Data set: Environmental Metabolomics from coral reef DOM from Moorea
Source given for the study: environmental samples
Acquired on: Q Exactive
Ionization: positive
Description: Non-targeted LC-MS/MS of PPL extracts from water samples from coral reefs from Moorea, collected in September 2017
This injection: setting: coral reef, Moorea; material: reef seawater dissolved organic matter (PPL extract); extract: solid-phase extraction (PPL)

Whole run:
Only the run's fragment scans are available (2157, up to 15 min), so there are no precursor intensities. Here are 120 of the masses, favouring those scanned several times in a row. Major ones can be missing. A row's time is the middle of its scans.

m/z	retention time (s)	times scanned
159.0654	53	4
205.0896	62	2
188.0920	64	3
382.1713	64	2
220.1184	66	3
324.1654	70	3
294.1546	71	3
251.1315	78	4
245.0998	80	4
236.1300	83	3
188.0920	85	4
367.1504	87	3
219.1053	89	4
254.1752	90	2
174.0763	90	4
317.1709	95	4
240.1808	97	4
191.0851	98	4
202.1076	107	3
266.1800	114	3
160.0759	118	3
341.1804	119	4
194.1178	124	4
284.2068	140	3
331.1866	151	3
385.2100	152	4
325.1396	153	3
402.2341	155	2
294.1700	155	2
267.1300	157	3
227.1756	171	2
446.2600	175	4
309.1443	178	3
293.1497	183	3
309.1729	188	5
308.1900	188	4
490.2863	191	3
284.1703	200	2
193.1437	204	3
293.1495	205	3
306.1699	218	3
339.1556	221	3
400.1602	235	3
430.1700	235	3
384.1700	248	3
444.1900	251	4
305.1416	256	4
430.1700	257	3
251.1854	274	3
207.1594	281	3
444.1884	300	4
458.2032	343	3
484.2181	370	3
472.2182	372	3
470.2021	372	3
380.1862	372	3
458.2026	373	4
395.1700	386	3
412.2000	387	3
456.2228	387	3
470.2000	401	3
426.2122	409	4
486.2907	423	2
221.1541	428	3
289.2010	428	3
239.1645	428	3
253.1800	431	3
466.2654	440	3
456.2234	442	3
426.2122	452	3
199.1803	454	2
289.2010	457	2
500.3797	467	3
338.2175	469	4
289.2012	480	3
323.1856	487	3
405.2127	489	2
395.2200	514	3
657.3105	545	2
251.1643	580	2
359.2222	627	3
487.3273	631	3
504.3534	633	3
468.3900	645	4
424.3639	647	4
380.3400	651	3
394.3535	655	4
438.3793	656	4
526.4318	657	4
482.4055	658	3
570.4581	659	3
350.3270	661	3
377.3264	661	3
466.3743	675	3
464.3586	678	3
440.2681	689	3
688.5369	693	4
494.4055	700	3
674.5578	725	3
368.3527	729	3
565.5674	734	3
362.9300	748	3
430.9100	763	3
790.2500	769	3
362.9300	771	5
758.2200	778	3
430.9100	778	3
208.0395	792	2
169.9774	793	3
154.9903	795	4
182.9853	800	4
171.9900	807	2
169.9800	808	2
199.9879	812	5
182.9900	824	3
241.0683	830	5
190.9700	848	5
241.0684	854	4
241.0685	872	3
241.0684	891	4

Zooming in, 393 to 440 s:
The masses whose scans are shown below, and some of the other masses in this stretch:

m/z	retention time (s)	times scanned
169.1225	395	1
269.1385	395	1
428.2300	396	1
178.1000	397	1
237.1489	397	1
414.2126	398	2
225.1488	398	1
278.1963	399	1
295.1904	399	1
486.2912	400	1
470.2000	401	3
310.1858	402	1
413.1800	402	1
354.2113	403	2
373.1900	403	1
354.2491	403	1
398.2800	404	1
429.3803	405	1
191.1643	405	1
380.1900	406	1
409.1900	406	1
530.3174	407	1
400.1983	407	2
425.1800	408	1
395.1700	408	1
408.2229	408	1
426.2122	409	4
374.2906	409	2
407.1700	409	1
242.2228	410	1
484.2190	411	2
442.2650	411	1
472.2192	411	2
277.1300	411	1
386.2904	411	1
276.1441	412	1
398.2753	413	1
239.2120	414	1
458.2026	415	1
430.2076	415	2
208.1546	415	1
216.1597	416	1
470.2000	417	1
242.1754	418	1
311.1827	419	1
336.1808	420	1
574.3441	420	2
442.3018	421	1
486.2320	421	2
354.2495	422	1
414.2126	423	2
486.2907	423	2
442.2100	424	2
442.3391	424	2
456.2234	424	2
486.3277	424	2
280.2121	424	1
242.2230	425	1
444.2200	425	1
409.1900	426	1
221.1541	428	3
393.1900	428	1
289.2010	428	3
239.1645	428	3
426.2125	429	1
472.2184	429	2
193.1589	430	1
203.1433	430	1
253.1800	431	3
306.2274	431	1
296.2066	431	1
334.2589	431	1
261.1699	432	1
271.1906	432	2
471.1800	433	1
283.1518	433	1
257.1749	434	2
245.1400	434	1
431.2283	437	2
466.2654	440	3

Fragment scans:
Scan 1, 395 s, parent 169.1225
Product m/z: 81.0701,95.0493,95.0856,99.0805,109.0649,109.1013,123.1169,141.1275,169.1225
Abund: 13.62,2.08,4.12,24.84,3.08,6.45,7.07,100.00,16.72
Fragments: 141.1275 C9H17O+, 99.0805 C6H11O+, 81.0701 C6H9+. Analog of Safranal (CC1=C(C=O)C(C)(C)CC=C1); mass difference +18.0106, +H2O. That gives C10H17O2+. Probably water added: a hydrated form, or a less dehydrated ion of the same compound; the site is not known. Treat the relationship as a lead only.

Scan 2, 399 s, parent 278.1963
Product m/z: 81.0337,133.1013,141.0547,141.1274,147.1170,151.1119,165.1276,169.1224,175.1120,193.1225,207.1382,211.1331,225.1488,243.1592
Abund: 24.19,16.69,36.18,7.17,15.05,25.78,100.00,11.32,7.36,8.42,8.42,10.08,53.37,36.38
Assigned ions: 225.1488 C13H21O3+, 165.1276 C11H17O+. Ion C13H28NO5+, likely [M+NH4]+ of C13H24O5; structure open. (p = 0.99)

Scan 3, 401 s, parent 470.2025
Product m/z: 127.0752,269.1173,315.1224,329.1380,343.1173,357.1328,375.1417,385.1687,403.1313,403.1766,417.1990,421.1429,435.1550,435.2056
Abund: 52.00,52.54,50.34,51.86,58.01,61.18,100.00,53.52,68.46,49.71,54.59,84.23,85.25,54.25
Ion formula C22H32NO10+; adduct and structure open. (p = 1.00)

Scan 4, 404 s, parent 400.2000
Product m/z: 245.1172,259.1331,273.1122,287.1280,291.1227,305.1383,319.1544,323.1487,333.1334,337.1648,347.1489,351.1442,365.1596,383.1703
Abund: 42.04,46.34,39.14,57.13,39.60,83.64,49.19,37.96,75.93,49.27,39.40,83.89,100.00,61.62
No formula scored well. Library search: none.

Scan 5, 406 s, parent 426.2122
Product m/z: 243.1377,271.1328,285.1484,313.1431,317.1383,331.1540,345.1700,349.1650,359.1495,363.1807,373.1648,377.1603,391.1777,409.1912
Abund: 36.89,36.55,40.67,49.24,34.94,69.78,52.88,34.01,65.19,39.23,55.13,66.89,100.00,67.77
Ion C21H32NO8+, likely [M+NH4]+ of C21H28O8; structure open. (p = 0.97)

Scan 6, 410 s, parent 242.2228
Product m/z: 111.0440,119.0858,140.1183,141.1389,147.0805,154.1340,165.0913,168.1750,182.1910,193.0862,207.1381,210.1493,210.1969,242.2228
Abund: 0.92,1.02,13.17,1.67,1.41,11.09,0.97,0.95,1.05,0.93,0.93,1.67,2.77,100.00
Neutral losses: CH4O to 210.1969. Ion C13H28N3O+, likely [M+H]+ of C13H27N3O; structure open. (p = 0.83)

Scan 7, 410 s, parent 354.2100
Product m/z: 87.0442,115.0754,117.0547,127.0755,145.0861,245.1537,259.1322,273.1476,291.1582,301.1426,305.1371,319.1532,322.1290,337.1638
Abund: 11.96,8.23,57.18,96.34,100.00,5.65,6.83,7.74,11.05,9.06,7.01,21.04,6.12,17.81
Low-mass fragments fit 145.0861 C7H13O3+, 127.0755 C7H11O2+, 117.0547 C5H9O3+, 115.0754 C6H11O2+, 87.0442 C4H7O2+. Tentative formulas, best first: C19H32NO3S+, score 0.48. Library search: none.

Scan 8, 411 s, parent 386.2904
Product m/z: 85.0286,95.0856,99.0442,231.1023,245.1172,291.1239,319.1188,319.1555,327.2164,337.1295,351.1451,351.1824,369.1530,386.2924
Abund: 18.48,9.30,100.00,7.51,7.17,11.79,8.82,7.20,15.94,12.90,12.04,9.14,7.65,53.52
Assigned ions: 99.0442 C5H7O2+, 85.0286 C4H5O2+. Ion formula C21H40NO5+; adduct and structure open. (p = 0.97)

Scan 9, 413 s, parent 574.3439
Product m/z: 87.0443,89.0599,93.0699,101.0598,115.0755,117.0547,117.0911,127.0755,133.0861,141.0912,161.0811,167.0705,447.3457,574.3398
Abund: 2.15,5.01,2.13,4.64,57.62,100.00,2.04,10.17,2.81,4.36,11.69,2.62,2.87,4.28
Ion C25H52NO13+, likely [M+NH4]+ of C25H48O13; structure open. (p = 0.96). Class: Carboxylic acids and derivatives.
Structure candidates, most likely first: C=COCCOCCOCCOCCOCCOCCOCCOCCOCCOCCOCC(=O)OC as [M+NH4]+ (42%); CCCC(=O)OCCOCCOCCOCCOCCOCCOCCOCCOCCOCC(=O)OC as [M+NH4]+ (8%); C=COCCOCCOCCOCCOCCOCCOCCOCCOCCOCCOCCC(=O)O as [M+NH4]+ (8%); COC(=O)COCCOCCOCCOCCOCCOCCOCCOCCOCC(=O)OC(C)(C)C as [M+NH4]+ (4%); COC(=O)COCCOCCOCCOCCOCCOCCOCCOCCOCCOCCOCCN as [M+H]+ (4%); something else (34%)

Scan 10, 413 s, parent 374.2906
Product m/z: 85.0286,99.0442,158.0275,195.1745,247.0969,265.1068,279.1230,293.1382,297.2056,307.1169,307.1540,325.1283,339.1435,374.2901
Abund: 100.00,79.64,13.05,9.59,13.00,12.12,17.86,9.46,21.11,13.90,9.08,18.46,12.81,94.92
Assigned ions: 297.2056 C17H29O4+, 99.0442 C5H7O2+, 85.0286 C4H5O2+. Ion formula C20H40NO5+; adduct and structure open. (p = 0.97)

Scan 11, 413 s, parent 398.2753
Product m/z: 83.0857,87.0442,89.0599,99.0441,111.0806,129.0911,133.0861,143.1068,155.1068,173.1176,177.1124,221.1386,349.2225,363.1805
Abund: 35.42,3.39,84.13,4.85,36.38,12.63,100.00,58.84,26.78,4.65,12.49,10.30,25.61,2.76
Ion C18H40NO8+, likely [M+NH4]+ of C18H36O8; structure open. (p = 1.00)

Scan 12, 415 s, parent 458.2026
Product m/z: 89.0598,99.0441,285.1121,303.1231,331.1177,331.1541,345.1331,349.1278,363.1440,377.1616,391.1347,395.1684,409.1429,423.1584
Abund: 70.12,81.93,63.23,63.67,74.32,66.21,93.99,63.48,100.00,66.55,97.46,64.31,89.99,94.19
Assigned product ions: 363.1440 C19H23O7+, 345.1331 C19H21O6+, 331.1541 C19H23O5+, 331.1177 C18H19O6+, 99.0441 C5H7O2+, 89.0598 C4H9O2+. Ion formula C21H32NO10+; adduct and structure open. (p = 1.00)

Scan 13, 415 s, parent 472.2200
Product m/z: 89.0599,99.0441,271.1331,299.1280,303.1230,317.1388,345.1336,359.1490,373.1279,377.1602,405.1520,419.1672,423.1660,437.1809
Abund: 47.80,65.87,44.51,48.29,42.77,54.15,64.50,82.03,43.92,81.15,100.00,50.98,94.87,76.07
Fragment formulas: 437.1809 C22H29O9+, 423.1660 C21H27O9+, 377.1602 C20H25O7+, 359.1490 C20H23O6+, 345.1336 C19H21O6+, 99.0441 C5H7O2+. Ion C22H34NO10+, likely [M+NH4]+ of C22H30O10; structure open. (p = 0.96)

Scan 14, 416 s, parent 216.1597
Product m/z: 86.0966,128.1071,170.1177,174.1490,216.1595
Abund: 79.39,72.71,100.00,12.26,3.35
Fragment formulas: 174.1490 C9H20NO2+, 170.1177 C9H16NO2+, 128.1071 C7H14NO+, 86.0966 C5H12N+. Best structure, with high confidence: Ethyl 3-(N-butylacetamido)propionate, CCCCN(CCC(=O)OCC)C(C)=O (C11H21NO3, [M+H]+). (p = 0.96). Class: Carboxylic acids and derivatives.
Structure candidates for C11H21NO3 [M+H]+, most likely first: Ethyl 3-(N-butylacetamido)propionate, CCCCN(CCC(=O)OCC)C(C)=O (96%); something else (4%)

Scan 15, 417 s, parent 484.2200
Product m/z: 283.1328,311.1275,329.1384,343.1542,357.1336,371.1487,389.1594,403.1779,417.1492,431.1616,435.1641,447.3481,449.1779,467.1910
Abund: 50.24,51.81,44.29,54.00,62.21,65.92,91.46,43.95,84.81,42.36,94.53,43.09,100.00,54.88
Assigned ions: 435.1641 C22H27O9+, 389.1594 C21H25O7+, 371.1487 C21H23O6+, 357.1336 C20H21O6+. Ion C23H34NO10+, likely [M+NH4]+ of C23H30O10; structure open. (p = 0.91)

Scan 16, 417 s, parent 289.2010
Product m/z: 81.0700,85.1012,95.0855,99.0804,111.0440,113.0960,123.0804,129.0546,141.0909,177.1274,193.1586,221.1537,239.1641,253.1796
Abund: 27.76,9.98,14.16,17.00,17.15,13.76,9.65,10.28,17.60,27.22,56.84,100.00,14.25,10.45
Ion C15H29O5+, likely [M+H]+ of C15H28O5; structure open. (p = 1.00)

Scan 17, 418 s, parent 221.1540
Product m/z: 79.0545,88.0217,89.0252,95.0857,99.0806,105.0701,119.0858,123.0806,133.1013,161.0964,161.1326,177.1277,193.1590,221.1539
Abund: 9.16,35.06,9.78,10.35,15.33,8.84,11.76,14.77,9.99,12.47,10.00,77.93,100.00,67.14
Fragments: 193.1590 C13H21O+, 177.1277 C12H17O+. Ion formula C14H21O2+; adduct and structure open. (p = 1.00)

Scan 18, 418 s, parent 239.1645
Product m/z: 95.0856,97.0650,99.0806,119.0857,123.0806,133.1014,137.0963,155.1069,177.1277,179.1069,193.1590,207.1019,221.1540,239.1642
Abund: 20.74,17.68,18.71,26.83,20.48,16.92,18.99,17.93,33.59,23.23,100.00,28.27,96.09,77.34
Ion formula C14H23O3+; adduct and structure open. (p = 1.00)

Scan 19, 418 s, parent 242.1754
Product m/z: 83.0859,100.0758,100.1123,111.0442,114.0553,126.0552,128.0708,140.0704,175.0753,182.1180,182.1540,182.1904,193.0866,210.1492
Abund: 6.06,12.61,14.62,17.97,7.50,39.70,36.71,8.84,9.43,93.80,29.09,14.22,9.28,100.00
Neutral losses: CH4O to 210.1492, C2H4O2 to 182.1540. Ion formula C13H24NO3+; adduct and structure open. A better scan would help confirm this. (p = 0.97)

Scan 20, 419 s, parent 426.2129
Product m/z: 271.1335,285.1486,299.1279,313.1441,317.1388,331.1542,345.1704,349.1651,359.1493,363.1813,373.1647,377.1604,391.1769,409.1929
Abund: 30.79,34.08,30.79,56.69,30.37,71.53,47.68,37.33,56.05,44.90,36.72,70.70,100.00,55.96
Neutral losses: H2O + NH3 to 391.1769. Ion C21H32NO8+, likely [M+NH4]+ of C21H28O8; structure open. (p = 0.98)

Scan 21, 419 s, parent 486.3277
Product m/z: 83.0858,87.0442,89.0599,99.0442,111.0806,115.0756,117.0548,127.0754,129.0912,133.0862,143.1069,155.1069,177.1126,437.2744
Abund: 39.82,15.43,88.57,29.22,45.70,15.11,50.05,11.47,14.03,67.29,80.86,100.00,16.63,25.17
Fragments: 155.1069 C9H15O2+, 143.1069 C8H15O2+, 89.0599 C4H9O2+. Ion C22H48NO10+, likely [M+NH4]+ of C22H44O10; structure open. (p = 0.98)

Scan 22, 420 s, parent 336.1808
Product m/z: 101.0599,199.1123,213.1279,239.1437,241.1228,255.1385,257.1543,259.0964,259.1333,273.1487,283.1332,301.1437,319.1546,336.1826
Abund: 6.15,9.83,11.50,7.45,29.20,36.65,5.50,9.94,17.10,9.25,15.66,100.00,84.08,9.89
Ion formula C18H26NO5+; adduct and structure open. (p = 1.00)

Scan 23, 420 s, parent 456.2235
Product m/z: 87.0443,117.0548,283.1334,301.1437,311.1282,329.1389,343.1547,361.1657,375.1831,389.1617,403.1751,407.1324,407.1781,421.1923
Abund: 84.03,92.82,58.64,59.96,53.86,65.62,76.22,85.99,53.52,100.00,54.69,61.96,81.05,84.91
Ion formula C22H34NO9+; adduct and structure open.

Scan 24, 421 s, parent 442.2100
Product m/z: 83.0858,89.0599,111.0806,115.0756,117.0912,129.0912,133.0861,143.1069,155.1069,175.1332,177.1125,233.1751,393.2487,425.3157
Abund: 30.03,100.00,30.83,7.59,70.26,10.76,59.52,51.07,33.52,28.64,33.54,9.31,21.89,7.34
Low-mass fragments fit 155.1069 C9H15O2+, 143.1069 C8H15O2+, 133.0861 C6H13O3+, 117.0912 C6H13O2+, 89.0599 C4H9O2+. No formula scored well. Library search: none.

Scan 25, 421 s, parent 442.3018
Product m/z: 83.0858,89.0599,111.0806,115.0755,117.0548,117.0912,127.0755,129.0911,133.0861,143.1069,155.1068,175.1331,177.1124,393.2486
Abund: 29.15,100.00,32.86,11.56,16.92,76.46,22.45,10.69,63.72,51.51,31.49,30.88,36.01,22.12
Peaks explained: 117.0912 C6H13O2+, 89.0599 C4H9O2+. Ion C20H44NO9+, likely [M+NH4]+ of C20H40O9; structure open. (p = 0.99)

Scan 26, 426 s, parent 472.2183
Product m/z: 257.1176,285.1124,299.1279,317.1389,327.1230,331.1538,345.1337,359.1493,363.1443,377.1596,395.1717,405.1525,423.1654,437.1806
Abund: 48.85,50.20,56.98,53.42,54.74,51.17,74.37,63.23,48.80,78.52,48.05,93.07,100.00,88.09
Assigned ions: 437.1806 C22H29O9+, 423.1654 C21H27O9+, 377.1596 C20H25O7+. Ion C22H34NO10+, likely [M+NH4]+ of C22H30O10; structure open. (p = 0.93)

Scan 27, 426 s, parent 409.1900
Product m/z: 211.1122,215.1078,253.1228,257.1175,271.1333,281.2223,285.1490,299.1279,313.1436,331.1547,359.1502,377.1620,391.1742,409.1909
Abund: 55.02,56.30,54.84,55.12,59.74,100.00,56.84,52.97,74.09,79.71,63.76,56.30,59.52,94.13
Likely calcium adduct ion: CaC17H36NO5Cl+. (p = 0.64)

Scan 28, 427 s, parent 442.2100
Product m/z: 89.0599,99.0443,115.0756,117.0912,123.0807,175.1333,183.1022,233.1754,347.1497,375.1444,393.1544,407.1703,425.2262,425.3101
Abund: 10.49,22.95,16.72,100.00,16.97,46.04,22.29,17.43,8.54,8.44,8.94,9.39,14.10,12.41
Low-mass fragments fit 123.0807 C8H11O+, 117.0912 C6H13O2+, 115.0756 C6H11O2+, 99.0443 C5H7O2+, 89.0599 C4H9O2+. No formula scored well. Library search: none.

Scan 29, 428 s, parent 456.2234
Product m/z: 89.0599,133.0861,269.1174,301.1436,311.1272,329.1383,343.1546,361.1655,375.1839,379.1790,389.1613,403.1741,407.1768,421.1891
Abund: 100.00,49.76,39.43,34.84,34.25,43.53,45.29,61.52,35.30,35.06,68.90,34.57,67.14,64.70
Peaks explained: 361.1655 C20H25O6+, 133.0861 C6H13O3+, 89.0599 C4H9O2+. Ion C22H34NO9+, likely [M+NH4]+ of C22H30O9; structure open.

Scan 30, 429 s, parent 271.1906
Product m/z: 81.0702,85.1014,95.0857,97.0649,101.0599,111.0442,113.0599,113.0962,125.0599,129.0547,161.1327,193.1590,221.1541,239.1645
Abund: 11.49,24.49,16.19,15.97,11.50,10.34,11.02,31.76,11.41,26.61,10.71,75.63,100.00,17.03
Appears at about the same time as scan 16, and together they fit one molecule, C15H28O5, as [M+H]+ there and [M+H-H2O]+ here. The ion is then C15H27O4+.

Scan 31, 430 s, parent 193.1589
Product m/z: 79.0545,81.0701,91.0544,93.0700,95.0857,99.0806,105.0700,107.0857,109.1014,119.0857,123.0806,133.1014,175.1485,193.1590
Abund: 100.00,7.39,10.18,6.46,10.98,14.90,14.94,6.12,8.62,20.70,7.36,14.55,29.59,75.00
Ion formula C13H21O+; adduct and structure open. (p = 1.00)

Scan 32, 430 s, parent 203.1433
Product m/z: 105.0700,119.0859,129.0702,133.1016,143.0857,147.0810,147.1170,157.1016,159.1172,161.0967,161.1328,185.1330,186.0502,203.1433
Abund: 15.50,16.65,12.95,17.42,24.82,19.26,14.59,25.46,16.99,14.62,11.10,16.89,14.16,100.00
Ion formula C14H19O+; adduct and structure open. (p = 1.00)

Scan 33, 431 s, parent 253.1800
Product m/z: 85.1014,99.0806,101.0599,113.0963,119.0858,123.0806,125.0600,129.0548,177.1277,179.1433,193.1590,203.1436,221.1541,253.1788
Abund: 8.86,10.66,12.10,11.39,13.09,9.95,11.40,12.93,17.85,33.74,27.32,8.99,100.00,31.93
This mass peaks at the same time as that of scan 16, and together they fit one molecule, C15H28O5, as [M+H]+ there and [M+H-2H2O]+ here. So this ion is probably C15H25O3+.

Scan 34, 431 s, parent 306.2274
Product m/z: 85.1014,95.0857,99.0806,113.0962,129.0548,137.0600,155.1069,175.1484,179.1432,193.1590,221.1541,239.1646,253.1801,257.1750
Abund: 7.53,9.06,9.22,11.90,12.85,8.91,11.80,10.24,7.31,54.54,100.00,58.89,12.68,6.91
This mass peaks at the same time as that of scan 16, and together they fit one molecule, C15H28O5, as [M+H]+ there and [M+NH4]+ here. So this ion is probably C15H32NO5+.

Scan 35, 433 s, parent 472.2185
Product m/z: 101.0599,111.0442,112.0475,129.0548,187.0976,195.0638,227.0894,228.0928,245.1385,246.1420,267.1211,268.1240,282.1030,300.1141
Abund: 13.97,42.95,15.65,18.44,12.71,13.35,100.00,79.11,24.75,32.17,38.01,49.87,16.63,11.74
Low-mass fragments fit 129.0548 C6H9O3+, 111.0442 C6H7O2+, 101.0599 C5H9O2+. No formula scored well. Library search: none.

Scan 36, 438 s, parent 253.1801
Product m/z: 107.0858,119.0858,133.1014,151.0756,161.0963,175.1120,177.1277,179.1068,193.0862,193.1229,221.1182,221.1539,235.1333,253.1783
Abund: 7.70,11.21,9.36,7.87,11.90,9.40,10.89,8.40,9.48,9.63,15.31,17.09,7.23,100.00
This mass peaks at the same time as that of scan 16, and together they fit one molecule, C15H28O5, as [M+H]+ there and [M+H-2H2O]+ here. From this scan alone: Neutral losses: CH4O to 221.1539. Low-mass fragments fit 151.0756 C9H11O2+, 133.1014 C10H13+, 119.0858 C9H11+, 107.0858 C8H11+. No formula scored well. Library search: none.

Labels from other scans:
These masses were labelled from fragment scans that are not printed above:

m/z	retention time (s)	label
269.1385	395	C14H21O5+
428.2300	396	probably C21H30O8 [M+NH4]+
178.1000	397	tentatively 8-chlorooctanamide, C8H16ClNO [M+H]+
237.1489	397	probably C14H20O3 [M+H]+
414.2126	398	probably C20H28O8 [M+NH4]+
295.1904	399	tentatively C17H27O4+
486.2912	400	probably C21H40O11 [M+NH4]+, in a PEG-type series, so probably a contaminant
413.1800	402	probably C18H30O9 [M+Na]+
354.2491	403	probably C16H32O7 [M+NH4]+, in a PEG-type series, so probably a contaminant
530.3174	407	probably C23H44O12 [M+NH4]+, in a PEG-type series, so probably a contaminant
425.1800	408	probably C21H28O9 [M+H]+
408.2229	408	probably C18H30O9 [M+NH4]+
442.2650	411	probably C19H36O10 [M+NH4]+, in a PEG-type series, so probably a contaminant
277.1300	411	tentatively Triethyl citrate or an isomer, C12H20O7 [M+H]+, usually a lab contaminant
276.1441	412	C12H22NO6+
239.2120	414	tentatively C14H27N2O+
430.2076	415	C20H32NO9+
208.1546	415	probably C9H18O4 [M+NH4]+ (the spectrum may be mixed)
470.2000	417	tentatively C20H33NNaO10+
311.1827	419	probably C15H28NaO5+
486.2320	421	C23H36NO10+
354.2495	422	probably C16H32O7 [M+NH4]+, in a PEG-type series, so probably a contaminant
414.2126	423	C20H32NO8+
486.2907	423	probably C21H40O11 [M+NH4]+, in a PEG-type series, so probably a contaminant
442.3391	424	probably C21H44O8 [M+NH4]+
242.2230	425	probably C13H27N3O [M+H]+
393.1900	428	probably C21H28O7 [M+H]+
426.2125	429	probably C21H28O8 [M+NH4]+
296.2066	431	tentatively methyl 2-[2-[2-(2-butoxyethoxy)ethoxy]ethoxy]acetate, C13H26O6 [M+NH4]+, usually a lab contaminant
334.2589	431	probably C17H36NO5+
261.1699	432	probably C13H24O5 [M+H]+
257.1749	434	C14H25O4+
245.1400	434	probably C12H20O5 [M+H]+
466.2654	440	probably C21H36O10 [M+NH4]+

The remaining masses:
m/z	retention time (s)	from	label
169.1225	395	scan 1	C10H17O2+
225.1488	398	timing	probably [M+H-2H2O]+ of the molecule that gives 278.1963 (C13H24O5)
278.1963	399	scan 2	probably C13H24O5 [M+NH4]+
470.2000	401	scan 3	C22H32NO10+
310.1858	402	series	probably an ethoxylated polymer, in a series with steps of C2H4O
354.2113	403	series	probably an ethoxylated polymer, in a series with steps of C2H4O
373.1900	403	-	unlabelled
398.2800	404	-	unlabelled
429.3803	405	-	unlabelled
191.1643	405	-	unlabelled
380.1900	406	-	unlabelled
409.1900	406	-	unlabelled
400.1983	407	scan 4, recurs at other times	unlabelled (perhaps background, or a peak's tail)
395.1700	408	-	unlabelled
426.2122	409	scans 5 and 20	probably C21H28O8 [M+NH4]+
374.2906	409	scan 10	C20H40NO5+
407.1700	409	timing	probably [M+H-H2O]+ of the molecule that gives 425.1800 (C21H28O9)
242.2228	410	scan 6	probably C13H27N3O [M+H]+
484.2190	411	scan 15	probably C23H30O10 [M+NH4]+
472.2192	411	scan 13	probably C22H30O10 [M+NH4]+
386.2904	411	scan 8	C21H40NO5+
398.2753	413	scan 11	probably C18H36O8 [M+NH4]+, in a PEG-type series, so probably a contaminant
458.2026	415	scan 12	C21H32NO10+
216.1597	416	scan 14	Ethyl 3-(N-butylacetamido)propionate, C11H21NO3 [M+H]+
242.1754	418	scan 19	probably C13H24NO3+
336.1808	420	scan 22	C18H26NO5+
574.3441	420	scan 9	probably C25H48O13 [M+NH4]+, in a PEG-type series, so probably a contaminant
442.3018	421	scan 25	probably C20H40O9 [M+NH4]+, in a PEG-type series, so probably a contaminant
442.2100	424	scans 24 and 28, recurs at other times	unlabelled (perhaps background, or a peak's tail)
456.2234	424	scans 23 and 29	probably C22H30O9 [M+NH4]+
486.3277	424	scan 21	probably C22H44O10 [M+NH4]+, in a PEG-type series, so probably a contaminant
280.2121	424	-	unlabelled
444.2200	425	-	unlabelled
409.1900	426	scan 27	probably a calcium adduct ion
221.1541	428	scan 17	C14H21O2+
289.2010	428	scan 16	probably C15H28O5 [M+H]+
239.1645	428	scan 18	C14H23O3+
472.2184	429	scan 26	probably C22H30O10 [M+NH4]+
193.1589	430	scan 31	C13H21O+
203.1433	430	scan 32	C14H19O+
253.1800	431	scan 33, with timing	probably [M+H-2H2O]+ of the molecule that gives 289.2010 (C15H28O5)
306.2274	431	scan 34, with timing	probably [M+NH4]+ of the molecule that gives 289.2010 (C15H28O5)
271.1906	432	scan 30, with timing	probably [M+H-H2O]+ of the molecule that gives 289.2010 (C15H28O5)
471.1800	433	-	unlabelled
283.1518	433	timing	probably [M+Na]+ of the molecule that gives 261.1699 (C13H24O5)
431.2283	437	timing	probably [M+H-H2O]+ of the molecule that gives 466.2654 (C21H36O10)

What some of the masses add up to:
- At 399 s, 2 masses probably come from one molecule, C13H24O5: 278.1963 [M+NH4]+ and 225.1488 [M+H-2H2O]+.
- At 408 s, 2 masses probably come from one molecule, C21H28O9: 425.1800 [M+H]+ and 407.1700 [M+H-H2O]+.
- At 428 s, 4 masses probably come from one molecule, C15H28O5: 289.2010 [M+H]+, 306.2274 [M+NH4]+, 271.1906 [M+H-H2O]+ and 253.1800 [M+H-2H2O]+.
- At 432 s, 2 masses probably come from one molecule, C13H24O5: 261.1699 [M+H]+ and 283.1518 [M+Na]+.
- At 440 s, 2 masses probably come from one molecule, C21H36O10: 466.2654 [M+NH4]+ and 431.2283 [M+H-H2O]+.